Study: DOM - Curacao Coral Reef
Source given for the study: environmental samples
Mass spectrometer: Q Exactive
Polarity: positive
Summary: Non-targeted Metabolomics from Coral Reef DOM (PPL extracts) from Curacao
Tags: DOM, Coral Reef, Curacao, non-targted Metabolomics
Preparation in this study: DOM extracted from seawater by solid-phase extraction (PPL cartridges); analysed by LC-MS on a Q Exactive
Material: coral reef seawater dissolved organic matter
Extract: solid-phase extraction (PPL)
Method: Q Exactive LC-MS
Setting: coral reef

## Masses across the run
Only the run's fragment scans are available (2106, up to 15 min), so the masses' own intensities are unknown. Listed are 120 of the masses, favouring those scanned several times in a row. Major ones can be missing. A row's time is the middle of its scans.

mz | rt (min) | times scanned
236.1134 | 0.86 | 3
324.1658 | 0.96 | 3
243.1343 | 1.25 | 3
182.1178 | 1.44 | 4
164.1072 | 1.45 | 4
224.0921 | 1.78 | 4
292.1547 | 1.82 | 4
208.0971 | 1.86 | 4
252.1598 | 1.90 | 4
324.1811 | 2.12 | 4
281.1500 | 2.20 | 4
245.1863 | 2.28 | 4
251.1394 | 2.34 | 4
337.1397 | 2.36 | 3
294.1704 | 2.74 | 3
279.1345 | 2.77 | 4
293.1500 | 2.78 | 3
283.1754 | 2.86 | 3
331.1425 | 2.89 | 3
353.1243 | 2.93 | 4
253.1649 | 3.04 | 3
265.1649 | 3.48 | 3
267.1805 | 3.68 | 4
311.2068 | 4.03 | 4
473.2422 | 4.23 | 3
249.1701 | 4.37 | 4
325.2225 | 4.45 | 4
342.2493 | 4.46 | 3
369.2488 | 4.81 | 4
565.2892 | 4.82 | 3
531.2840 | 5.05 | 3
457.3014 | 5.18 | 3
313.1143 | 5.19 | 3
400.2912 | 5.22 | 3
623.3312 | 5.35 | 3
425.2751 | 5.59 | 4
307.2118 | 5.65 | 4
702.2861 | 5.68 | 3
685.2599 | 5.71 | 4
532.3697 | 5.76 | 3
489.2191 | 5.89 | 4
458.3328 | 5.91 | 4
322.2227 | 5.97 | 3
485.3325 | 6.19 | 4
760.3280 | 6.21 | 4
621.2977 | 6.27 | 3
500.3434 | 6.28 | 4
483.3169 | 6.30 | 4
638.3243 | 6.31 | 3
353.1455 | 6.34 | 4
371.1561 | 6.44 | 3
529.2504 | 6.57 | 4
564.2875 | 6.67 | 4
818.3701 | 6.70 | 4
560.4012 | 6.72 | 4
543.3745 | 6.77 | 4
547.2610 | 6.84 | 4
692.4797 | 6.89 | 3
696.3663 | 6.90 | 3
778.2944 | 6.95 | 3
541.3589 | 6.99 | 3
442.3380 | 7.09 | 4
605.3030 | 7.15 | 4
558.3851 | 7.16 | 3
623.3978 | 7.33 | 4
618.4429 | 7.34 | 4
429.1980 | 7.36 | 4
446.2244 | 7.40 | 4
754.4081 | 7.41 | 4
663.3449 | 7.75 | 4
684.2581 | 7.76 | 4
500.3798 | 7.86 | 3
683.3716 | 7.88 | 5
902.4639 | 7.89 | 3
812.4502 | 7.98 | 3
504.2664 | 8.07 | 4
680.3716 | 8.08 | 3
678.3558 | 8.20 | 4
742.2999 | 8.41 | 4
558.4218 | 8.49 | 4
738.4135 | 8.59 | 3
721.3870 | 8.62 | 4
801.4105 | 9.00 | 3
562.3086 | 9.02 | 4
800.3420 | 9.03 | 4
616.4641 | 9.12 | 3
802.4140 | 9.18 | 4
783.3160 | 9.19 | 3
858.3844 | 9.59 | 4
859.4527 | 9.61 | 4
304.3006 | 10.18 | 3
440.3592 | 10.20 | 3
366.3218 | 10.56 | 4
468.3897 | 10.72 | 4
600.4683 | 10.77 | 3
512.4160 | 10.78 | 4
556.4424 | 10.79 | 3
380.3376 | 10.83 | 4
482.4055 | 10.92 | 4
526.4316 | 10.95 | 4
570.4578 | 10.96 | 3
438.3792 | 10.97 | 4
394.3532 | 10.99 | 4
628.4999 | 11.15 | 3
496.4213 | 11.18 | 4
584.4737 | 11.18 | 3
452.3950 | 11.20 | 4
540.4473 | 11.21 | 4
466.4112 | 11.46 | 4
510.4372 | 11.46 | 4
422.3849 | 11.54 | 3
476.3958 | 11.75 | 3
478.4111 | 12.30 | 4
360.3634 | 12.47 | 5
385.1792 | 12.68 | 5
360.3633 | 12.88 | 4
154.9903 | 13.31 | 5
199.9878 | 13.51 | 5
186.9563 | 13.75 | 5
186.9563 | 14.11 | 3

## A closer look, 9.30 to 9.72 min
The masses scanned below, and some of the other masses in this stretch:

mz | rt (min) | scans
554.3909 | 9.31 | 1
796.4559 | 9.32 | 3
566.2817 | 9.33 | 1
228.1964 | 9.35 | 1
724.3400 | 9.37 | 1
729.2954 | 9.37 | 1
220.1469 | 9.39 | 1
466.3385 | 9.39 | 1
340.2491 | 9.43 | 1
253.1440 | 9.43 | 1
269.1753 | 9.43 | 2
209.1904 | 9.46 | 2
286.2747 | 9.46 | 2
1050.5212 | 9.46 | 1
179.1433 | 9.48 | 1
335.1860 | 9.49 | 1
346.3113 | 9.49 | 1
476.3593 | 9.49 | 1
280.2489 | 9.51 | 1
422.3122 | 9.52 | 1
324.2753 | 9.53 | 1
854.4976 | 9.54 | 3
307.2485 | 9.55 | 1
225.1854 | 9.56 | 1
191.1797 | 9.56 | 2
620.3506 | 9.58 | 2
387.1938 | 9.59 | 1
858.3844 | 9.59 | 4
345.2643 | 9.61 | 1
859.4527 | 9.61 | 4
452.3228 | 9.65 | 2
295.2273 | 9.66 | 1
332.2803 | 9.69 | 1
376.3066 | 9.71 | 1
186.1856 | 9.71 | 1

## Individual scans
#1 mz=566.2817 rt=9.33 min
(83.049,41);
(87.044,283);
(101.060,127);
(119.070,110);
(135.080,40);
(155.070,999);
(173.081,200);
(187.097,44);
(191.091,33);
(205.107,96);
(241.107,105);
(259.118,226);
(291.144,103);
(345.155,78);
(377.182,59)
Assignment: Ion C25H44NO13+, likely [M+NH4]+ of C25H40O13; structure open. (p = 0.98).
Candidates for C25H40O13 [M+NH4]+, with the chance of each: COC(=O)CC(C)OC(=O)CC(C)OC(=O)CC(C)OC(=O)CC(C)OC(=O)CC(C)OC(=O)CC(C)O (in silico), p=16%; something else, p=84%
Annotated peaks: 83.049 C5H7O+; 87.044 C4H7O2+; 101.060 C5H9O2+; 119.070 C5H11O3+; 155.070 C8H11O3+; 173.081 C8H13O4+; 187.097 C9H15O4+; 205.107 C9H17O5+; 241.107 C12H17O5+; 259.118 C12H19O6+; 291.144 C13H23O7+; 345.155 C16H25O8+; 377.182 C17H29O9+

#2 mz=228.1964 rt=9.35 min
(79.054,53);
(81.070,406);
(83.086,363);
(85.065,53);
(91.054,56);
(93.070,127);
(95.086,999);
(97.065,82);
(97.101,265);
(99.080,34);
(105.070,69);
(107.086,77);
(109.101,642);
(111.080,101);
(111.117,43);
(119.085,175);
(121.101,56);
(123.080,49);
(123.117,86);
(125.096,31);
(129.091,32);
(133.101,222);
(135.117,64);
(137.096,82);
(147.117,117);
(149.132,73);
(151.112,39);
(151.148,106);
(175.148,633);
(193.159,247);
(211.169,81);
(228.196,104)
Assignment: Composition C13H26NO2+; not identified further. (p = 1.00).
Annotated peaks: 79.054 C6H7+; 81.070 C6H9+; 83.086 C6H11+; 85.065 C5H9O+; 91.054 C7H7+; 93.070 C7H9+; 95.086 C7H11+; 97.065 C6H9O+; 97.101 C7H13+; 105.070 C8H9+; 107.086 C8H11+; 109.101 C8H13+; 111.080 C7H11O+; 111.117 C8H15+; 119.085 C9H11+; 121.101 C9H13+; 123.080 C8H11O+; 123.117 C9H15+; 133.101 C10H13+; 135.117 C10H15+; 147.117 C11H15+; 149.132 C11H17+; 151.148 C11H19+ (loss of C2H7NO2); 175.148 C13H19+ (loss of 2 H2O + NH3); 193.159 C13H21O+ (loss of H2O + NH3); 211.169 C13H23O2+ (loss of NH3); 228.196 C13H26NO2+ (precursor)

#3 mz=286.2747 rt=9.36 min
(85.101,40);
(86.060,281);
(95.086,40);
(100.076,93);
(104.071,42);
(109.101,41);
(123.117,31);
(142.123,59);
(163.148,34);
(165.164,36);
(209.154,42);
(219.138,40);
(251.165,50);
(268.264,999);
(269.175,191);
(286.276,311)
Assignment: Ion C17H36NO2+, likely [M+H]+ of C17H35NO2; structure open. (p = 0.82).
Annotated peaks: 86.060 C4H8NO+; 100.076 C5H10NO+; 104.071 C4H10NO2+; 109.101 C8H13+; 142.123 C8H16NO+; 268.264 C17H34NO+ (loss of H2O); 286.276 C17H36NO2+ (precursor)

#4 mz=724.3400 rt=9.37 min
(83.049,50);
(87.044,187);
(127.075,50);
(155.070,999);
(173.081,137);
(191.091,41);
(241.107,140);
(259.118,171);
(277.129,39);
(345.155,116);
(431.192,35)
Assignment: Ion C32H54NO17+, likely [M+NH4]+ of C32H50O17; structure open. (p = 1.00).
Candidates for C32H50O17 [M+NH4]+, with the chance of each: CC(O)CC(=O)OC(C)CC(=O)OC(C)CC(=O)OC(C)CC(=O)OC(C)CC(=O)OC(C)CC(=O)OC(C)CC(=O)OC(C)CC(=O)O (in silico), p=24%; something else, p=76%
Annotated peaks: 83.049 C5H7O+; 87.044 C4H7O2+; 127.075 C7H11O2+; 155.070 C8H11O3+; 173.081 C8H13O4+; 191.091 C8H15O5+; 241.107 C12H17O5+; 259.118 C12H19O6+; 345.155 C16H25O8+

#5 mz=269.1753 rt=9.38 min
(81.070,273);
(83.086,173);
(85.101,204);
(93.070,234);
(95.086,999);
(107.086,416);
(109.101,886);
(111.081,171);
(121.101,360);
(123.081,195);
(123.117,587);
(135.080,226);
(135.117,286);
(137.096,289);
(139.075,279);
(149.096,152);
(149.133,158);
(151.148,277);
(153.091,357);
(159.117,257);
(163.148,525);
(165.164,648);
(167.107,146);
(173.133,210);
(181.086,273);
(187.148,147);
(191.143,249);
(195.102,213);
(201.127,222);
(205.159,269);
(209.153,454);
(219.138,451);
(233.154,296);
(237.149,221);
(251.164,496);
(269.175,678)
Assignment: Composition C15H25O4+; not identified further. (p = 1.00).
Annotated peaks: 81.070 C6H9+; 83.086 C6H11+; 85.101 C6H13+; 93.070 C7H9+; 95.086 C7H11+; 107.086 C8H11+; 109.101 C8H13+; 111.081 C7H11O+; 121.101 C9H13+; 123.081 C8H11O+; 123.117 C9H15+; 135.080 C9H11O+; 135.117 C10H15+; 137.096 C9H13O+; 139.075 C8H11O2+; 149.096 C10H13O+; 149.133 C11H17+; 151.148 C11H19+; 153.091 C9H13O2+; 159.117 C12H15+; 163.148 C12H19+; 165.164 C12H21+; 167.107 C10H15O2+; 173.133 C13H17+; 181.086 C10H13O3+ (loss of C5H12O); 187.148 C14H19+; 191.143 C13H19O+ (loss of C2H6O3); 195.102 C11H15O3+ (loss of C4H10O); 201.127 C14H17O+; 205.159 C14H21O+ (loss of CH2O2 + H2O); 209.153 C13H21O2+ (loss of C2H4O2); 219.138 C14H19O2+; 233.154 C15H21O2+ (loss of 2 H2O); 237.149 C14H21O3+ (loss of CH4O); 251.164 C15H23O3+ (loss of H2O); 269.175 C15H25O4+ (precursor)

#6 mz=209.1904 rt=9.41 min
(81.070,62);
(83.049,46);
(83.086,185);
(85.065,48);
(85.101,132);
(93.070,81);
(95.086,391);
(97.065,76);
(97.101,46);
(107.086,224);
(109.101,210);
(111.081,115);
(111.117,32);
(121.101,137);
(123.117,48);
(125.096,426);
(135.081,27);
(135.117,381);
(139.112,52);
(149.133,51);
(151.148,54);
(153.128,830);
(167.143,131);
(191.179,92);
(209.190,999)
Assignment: Composition C14H25O+; not identified further. (p = 1.00).
Annotated peaks: 81.070 C6H9+; 83.049 C5H7O+; 83.086 C6H11+; 85.065 C5H9O+; 85.101 C6H13+; 93.070 C7H9+; 95.086 C7H11+; 97.065 C6H9O+; 97.101 C7H13+; 107.086 C8H11+; 109.101 C8H13+; 111.081 C7H11O+ (loss of C7H14); 121.101 C9H13+ (loss of C5H12O); 123.117 C9H15+ (loss of C5H10O); 125.096 C8H13O+ (loss of C6H12); 135.117 C10H15+ (loss of C4H10O); 139.112 C9H15O+ (loss of C5H10); 149.133 C11H17+ (loss of C3H8O); 151.148 C11H19+ (loss of C3H6O); 153.128 C10H17O+ (loss of C4H8); 167.143 C11H19O+ (loss of C3H6); 191.179 C14H23+ (loss of H2O); 209.190 C14H25O+ (precursor)

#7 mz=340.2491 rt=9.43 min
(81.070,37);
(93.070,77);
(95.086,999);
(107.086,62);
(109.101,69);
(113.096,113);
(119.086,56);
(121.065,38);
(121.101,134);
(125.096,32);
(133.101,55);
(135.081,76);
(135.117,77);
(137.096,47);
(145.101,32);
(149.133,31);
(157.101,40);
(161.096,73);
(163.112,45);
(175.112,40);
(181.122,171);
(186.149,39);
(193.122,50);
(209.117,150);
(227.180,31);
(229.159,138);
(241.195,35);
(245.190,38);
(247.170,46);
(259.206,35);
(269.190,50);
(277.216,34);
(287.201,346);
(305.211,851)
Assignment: Composition C19H34NO4+; not identified further. (p = 1.00).
Annotated peaks: 93.070 C7H9+; 95.086 C7H11+; 107.086 C8H11+; 109.101 C8H13+; 113.096 C7H13O+; 119.086 C9H11+; 121.101 C9H13+; 133.101 C10H13+; 135.081 C9H11O+; 135.117 C10H15+; 137.096 C9H13O+; 161.096 C11H13O+; 163.112 C11H15O+; 181.122 C11H17O2+; 193.122 C12H17O2+; 209.117 C12H17O3+; 229.159 C16H21O+; 247.170 C16H23O2+; 269.190 C19H25O+; 287.201 C19H27O2+ (loss of 2 H2O + NH3); 305.211 C19H29O3+ (loss of H2O + NH3)

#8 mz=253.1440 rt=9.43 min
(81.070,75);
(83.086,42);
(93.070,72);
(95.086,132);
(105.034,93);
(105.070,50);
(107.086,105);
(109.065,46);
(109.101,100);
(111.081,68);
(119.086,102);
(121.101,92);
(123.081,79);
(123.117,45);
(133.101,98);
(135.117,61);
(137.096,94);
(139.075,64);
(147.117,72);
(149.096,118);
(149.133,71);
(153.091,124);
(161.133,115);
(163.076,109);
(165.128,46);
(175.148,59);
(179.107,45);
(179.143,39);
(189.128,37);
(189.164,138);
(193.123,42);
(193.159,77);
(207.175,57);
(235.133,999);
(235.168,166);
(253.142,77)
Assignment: Ion C14H21O4+, likely [M+H]+ of C14H20O4; structure open. (p = 0.74).
Annotated peaks: 81.070 C6H9+; 83.086 C6H11+; 93.070 C7H9+; 95.086 C7H11+; 105.034 C7H5O+; 105.070 C8H9+; 107.086 C8H11+; 109.065 C7H9O+; 109.101 C8H13+; 111.081 C7H11O+; 119.086 C9H11+; 121.101 C9H13+; 123.081 C8H11O+; 123.117 C9H15+; 133.101 C10H13+; 135.117 C10H15+; 137.096 C9H13O+; 139.075 C8H11O2+; 147.117 C11H15+; 149.096 C10H13O+; 149.133 C11H17+; 153.091 C9H13O2+; 161.133 C12H17+ (loss of C2H4O4); 163.076 C10H11O2+ (loss of C4H10O2); 165.128 C11H17O+ (loss of C3H4O3); 175.148 C13H19+ (loss of CH2O4); 179.107 C11H15O2+ (loss of C3H6O2); 193.123 C12H17O2+ (loss of C2H4O2); 235.133 C14H19O3+ (loss of H2O); 253.142 C14H21O4+ (precursor)

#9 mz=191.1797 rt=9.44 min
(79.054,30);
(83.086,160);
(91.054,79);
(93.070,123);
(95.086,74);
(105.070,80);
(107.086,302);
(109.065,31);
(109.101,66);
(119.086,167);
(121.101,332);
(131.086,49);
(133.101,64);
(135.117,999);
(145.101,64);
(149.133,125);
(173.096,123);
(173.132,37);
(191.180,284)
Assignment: Composition C14H23+; not identified further. (p = 1.00).
Annotated peaks: 83.086 C6H11+; 91.054 C7H7+; 93.070 C7H9+ (loss of C7H14); 95.086 C7H11+ (loss of C7H12); 105.070 C8H9+ (loss of C6H14); 107.086 C8H11+ (loss of C6H12); 109.101 C8H13+ (loss of C6H10); 119.086 C9H11+ (loss of C5H12); 121.101 C9H13+ (loss of C5H10); 133.101 C10H13+ (loss of C4H10); 135.117 C10H15+ (loss of C4H8); 149.133 C11H17+ (loss of C3H6); 191.180 C14H23+ (precursor)

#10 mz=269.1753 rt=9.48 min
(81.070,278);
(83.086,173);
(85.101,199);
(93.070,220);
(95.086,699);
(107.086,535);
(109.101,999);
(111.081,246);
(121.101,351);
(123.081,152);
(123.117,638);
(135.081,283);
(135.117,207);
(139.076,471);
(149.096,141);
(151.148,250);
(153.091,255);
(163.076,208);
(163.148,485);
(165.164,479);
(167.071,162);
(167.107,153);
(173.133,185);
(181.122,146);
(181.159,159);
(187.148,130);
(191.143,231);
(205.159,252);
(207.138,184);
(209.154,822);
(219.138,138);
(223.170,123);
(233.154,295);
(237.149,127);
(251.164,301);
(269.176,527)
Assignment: Composition C15H25O4+; not identified further. (p = 1.00).
Annotated peaks: 81.070 C6H9+; 83.086 C6H11+; 85.101 C6H13+; 93.070 C7H9+; 95.086 C7H11+; 107.086 C8H11+; 109.101 C8H13+; 111.081 C7H11O+; 121.101 C9H13+; 123.081 C8H11O+; 123.117 C9H15+; 135.081 C9H11O+; 135.117 C10H15+; 139.076 C8H11O2+; 149.096 C10H13O+; 151.148 C11H19+; 153.091 C9H13O2+; 163.148 C12H19+; 165.164 C12H21+; 167.071 C9H11O3+; 167.107 C10H15O2+; 173.133 C13H17+; 181.122 C11H17O2+ (loss of C4H8O2); 181.159 C12H21O+ (loss of C3H4O3); 187.148 C14H19+; 191.143 C13H19O+ (loss of C2H6O3); 205.159 C14H21O+ (loss of CH2O2 + H2O); 207.138 C13H19O2+ (loss of C2H6O2); 209.154 C13H21O2+ (loss of C2H4O2); 219.138 C14H19O2+; 223.170 C14H23O2+ (loss of CH2O2); 233.154 C15H21O2+ (loss of 2 H2O); 237.149 C14H21O3+ (loss of CH4O); 251.164 C15H23O3+ (loss of H2O); 269.176 C15H25O4+ (precursor)

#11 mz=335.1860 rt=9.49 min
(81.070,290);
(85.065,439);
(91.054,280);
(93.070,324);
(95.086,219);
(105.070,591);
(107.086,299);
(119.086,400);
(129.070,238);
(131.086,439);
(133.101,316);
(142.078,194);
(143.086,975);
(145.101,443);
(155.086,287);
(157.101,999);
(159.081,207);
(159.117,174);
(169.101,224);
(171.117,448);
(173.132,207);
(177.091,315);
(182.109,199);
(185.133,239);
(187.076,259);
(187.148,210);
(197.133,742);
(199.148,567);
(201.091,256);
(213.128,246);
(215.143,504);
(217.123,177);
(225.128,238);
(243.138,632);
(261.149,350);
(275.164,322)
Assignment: Composition C19H27O5+; not identified further. (p = 1.00).
Annotated peaks: 81.070 C6H9+; 85.065 C5H9O+; 91.054 C7H7+; 93.070 C7H9+; 95.086 C7H11+; 105.070 C8H9+; 107.086 C8H11+; 119.086 C9H11+; 129.070 C10H9+; 131.086 C10H11+; 133.101 C10H13+; 142.078 C11H10+•; 143.086 C11H11+; 145.101 C11H13+; 155.086 C12H11+; 157.101 C12H13+; 159.081 C11H11O+; 159.117 C12H15+; 169.101 C13H13+; 171.117 C13H15+; 173.132 C13H17+; 177.091 C11H13O2+; 182.109 C14H14+•; 185.133 C14H17+; 187.076 C12H11O2+; 187.148 C14H19+; 197.133 C15H17+; 199.148 C15H19+; 201.091 C13H13O2+; 213.128 C15H17O+; 215.143 C15H19O+; 217.123 C14H17O2+; 225.128 C16H17O+; 243.138 C16H19O2+ (loss of C3H8O3); 261.149 C16H21O3+ (loss of C3H6O2); 275.164 C17H23O3+ (loss of C2H4O2)

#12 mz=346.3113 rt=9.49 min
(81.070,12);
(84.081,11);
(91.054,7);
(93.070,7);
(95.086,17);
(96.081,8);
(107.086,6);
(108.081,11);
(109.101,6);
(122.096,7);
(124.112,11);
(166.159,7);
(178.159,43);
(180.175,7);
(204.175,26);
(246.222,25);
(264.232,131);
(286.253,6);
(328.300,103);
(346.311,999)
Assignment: Composition C23H40NO+; not identified further. (p = 1.00).
Annotated peaks: 81.070 C6H9+; 84.081 C5H10N+; 91.054 C7H7+; 93.070 C7H9+; 95.086 C7H11+; 96.081 C6H10N+; 107.086 C8H11+; 108.081 C7H10N+; 109.101 C8H13+; 122.096 C8H12N+; 124.112 C8H14N+; 166.159 C11H20N+; 178.159 C12H20N+; 180.175 C12H22N+; 204.175 C14H22N+; 246.222 C17H28N+; 264.232 C17H30NO+ (loss of C6H10); 286.253 C20H32N+ (loss of C3H8O); 328.300 C23H38N+ (loss of H2O); 346.311 C23H40NO+ (precursor)

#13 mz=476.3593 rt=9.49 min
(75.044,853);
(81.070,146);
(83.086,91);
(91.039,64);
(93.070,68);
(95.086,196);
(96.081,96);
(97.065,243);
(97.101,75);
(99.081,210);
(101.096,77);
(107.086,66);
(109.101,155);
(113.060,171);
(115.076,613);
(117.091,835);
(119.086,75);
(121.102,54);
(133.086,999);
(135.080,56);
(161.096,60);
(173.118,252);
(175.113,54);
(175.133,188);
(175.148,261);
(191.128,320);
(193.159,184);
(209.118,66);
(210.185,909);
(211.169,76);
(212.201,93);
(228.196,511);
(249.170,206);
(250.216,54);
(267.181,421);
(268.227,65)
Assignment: Composition C25H50NO7+; not identified further. (p = 0.95).
Annotated peaks: 75.044 C3H7O2+; 81.070 C6H9+; 83.086 C6H11+; 91.039 C3H7O3+; 93.070 C7H9+; 95.086 C7H11+; 96.081 C6H10N+; 97.065 C6H9O+; 97.101 C7H13+; 99.081 C6H11O+; 101.096 C6H13O+; 107.086 C8H11+; 109.101 C8H13+; 113.060 C6H9O2+; 115.076 C6H11O2+; 117.091 C6H13O2+; 119.086 C9H11+; 121.102 C9H13+; 135.080 C9H11O+; 161.096 C11H13O+; 173.118 C9H17O3+; 175.113 C12H15O+; 175.133 C9H19O3+; 175.148 C13H19+; 191.128 C9H19O4+; 193.159 C13H21O+; 209.118 C12H17O3+; 210.185 C13H24NO+; 211.169 C13H23O2+; 212.201 C13H26NO+; 228.196 C13H26NO2+; 249.170 C12H25O5+; 250.216 C16H28NO+; 267.181 C12H27O6+; 268.227 C16H30NO2+

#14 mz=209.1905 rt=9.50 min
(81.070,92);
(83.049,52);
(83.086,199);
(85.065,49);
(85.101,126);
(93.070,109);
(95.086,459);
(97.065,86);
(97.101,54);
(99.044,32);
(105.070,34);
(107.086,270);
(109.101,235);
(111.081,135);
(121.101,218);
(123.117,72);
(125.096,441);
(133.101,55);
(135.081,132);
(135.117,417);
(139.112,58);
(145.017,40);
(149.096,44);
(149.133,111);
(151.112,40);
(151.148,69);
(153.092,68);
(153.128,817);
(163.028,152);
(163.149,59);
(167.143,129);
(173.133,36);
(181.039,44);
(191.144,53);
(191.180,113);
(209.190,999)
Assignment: Composition C14H25O+; not identified further. (p = 1.00).
Annotated peaks: 81.070 C6H9+; 83.049 C5H7O+; 83.086 C6H11+; 85.065 C5H9O+; 85.101 C6H13+; 93.070 C7H9+; 95.086 C7H11+; 97.065 C6H9O+; 97.101 C7H13+; 105.070 C8H9+; 107.086 C8H11+; 109.101 C8H13+; 111.081 C7H11O+ (loss of C7H14); 121.101 C9H13+ (loss of C5H12O); 123.117 C9H15+ (loss of C5H10O); 125.096 C8H13O+ (loss of C6H12); 135.117 C10H15+ (loss of C4H10O); 139.112 C9H15O+ (loss of C5H10); 149.133 C11H17+ (loss of C3H8O); 151.112 C10H15O+ (loss of C4H10); 151.148 C11H19+ (loss of C3H6O); 153.128 C10H17O+ (loss of C4H8); 163.149 C12H19+ (loss of C2H6O); 167.143 C11H19O+ (loss of C3H6); 191.180 C14H23+ (loss of H2O); 209.190 C14H25O+ (precursor)

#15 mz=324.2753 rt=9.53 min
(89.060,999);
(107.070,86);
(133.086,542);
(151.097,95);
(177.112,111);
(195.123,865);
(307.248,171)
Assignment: Likely CCCCCCCCOCCOCCOCCOCCO (C16H34O5, [M+NH4]+). (p = 0.72).
Candidates for C16H34O5 [M+NH4]+, with the chance of each: CCCCCCCCOCCOCCOCCOCCO, p=72%; something else, p=28%
Annotated peaks: 89.060 C4H9O2+ (piece *CCOCCO); 107.070 C4H11O3+ (piece *OCCOCCO); 133.086 C6H13O3+ (piece *CCOCCOCCO); 151.097 C6H15O4+ (piece *OCCOCCOCCO); 177.112 C8H17O4+ (piece *CCOCCOCCOCCO); 195.123 C8H19O5+ (piece *OCCOCCOCCOCCO); 307.248 C16H35O5+ (loss of NH3)

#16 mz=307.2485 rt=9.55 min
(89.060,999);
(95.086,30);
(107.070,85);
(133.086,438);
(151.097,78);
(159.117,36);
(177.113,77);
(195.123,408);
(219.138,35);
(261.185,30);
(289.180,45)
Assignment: Appears at about the same time as scan 15, and together they fit one molecule, C16H34O5, as [M+NH4]+ there and [M+H]+ here. That would make the ion C16H35O5+.
Candidates for C16H34O5 [M+H]+, with the chance of each: CCCCCCCCOCCOCCOCCOCCO, p=28%; something else, p=72%
Annotated peaks: 89.060 C4H9O2+; 107.070 C4H11O3+; 133.086 C6H13O3+; 151.097 C6H15O4+; 177.113 C8H17O4+; 195.123 C8H19O5+

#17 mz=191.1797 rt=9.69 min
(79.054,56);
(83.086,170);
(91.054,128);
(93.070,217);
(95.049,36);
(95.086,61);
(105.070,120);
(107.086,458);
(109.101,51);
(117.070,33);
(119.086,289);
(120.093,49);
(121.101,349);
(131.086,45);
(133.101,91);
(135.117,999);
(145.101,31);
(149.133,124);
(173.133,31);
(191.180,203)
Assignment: Composition C14H23+; not identified further. Possibly formed in the source. (p = 1.00).
Annotated peaks: 79.054 C6H7+; 83.086 C6H11+; 91.054 C7H7+; 93.070 C7H9+ (loss of C7H14); 95.086 C7H11+ (loss of C7H12); 105.070 C8H9+ (loss of C6H14); 107.086 C8H11+ (loss of C6H12); 109.101 C8H13+ (loss of C6H10); 119.086 C9H11+ (loss of C5H12); 121.101 C9H13+ (loss of C5H10); 133.101 C10H13+ (loss of C4H10); 135.117 C10H15+ (loss of C4H8); 149.133 C11H17+ (loss of C3H6); 191.180 C14H23+ (precursor)

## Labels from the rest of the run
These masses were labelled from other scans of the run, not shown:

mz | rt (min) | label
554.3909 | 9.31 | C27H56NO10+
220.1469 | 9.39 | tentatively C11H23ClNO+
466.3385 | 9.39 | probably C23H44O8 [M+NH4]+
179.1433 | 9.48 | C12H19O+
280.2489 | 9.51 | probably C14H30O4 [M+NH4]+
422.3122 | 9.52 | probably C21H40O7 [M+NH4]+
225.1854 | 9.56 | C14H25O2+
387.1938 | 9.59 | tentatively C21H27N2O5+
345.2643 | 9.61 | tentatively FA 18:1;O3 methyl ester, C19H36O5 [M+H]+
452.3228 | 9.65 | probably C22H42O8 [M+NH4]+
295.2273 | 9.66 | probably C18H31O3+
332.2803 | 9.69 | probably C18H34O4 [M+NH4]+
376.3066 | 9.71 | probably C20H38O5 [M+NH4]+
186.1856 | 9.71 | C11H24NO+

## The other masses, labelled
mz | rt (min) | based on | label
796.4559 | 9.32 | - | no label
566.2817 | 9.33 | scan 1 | probably C25H40O13 [M+NH4]+
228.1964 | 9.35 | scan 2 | C13H26NO2+
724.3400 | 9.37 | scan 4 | probably C32H50O17 [M+NH4]+
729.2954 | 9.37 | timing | probably [M+Na]+ of the molecule that gives 724.3400 (C32H50O17)
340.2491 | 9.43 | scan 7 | C19H34NO4+
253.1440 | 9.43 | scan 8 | probably C14H20O4 [M+H]+
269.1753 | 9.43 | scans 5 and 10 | C15H25O4+
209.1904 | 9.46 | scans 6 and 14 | C14H25O+
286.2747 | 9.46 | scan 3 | probably C17H35NO2 [M+H]+
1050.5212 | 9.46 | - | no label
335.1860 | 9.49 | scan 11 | C19H27O5+
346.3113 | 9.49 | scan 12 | C23H40NO+
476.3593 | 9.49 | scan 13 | C25H50NO7+
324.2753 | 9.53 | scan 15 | likely CCCCCCCCOCCOCCOCCOCCO, C16H34O5 [M+NH4]+, usually a lab contaminant
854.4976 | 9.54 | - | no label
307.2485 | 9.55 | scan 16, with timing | probably [M+H]+ of the molecule that gives 324.2753 (likely CCCCCCCCOCCOCCOCCOCCO), usually a lab contaminant
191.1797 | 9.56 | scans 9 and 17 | C14H23+
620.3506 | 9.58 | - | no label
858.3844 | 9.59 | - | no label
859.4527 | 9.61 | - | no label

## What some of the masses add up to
- At 9.37 min, 2 masses probably come from one molecule, C32H50O17: 724.3400 [M+NH4]+ and 729.2954 [M+Na]+.
- At 9.53 min, 2 masses probably come from one molecule, likely CCCCCCCCOCCOCCOCCOCCO (C16H34O5), usually a lab contaminant: 324.2753 [M+NH4]+ and 307.2485 [M+H]+.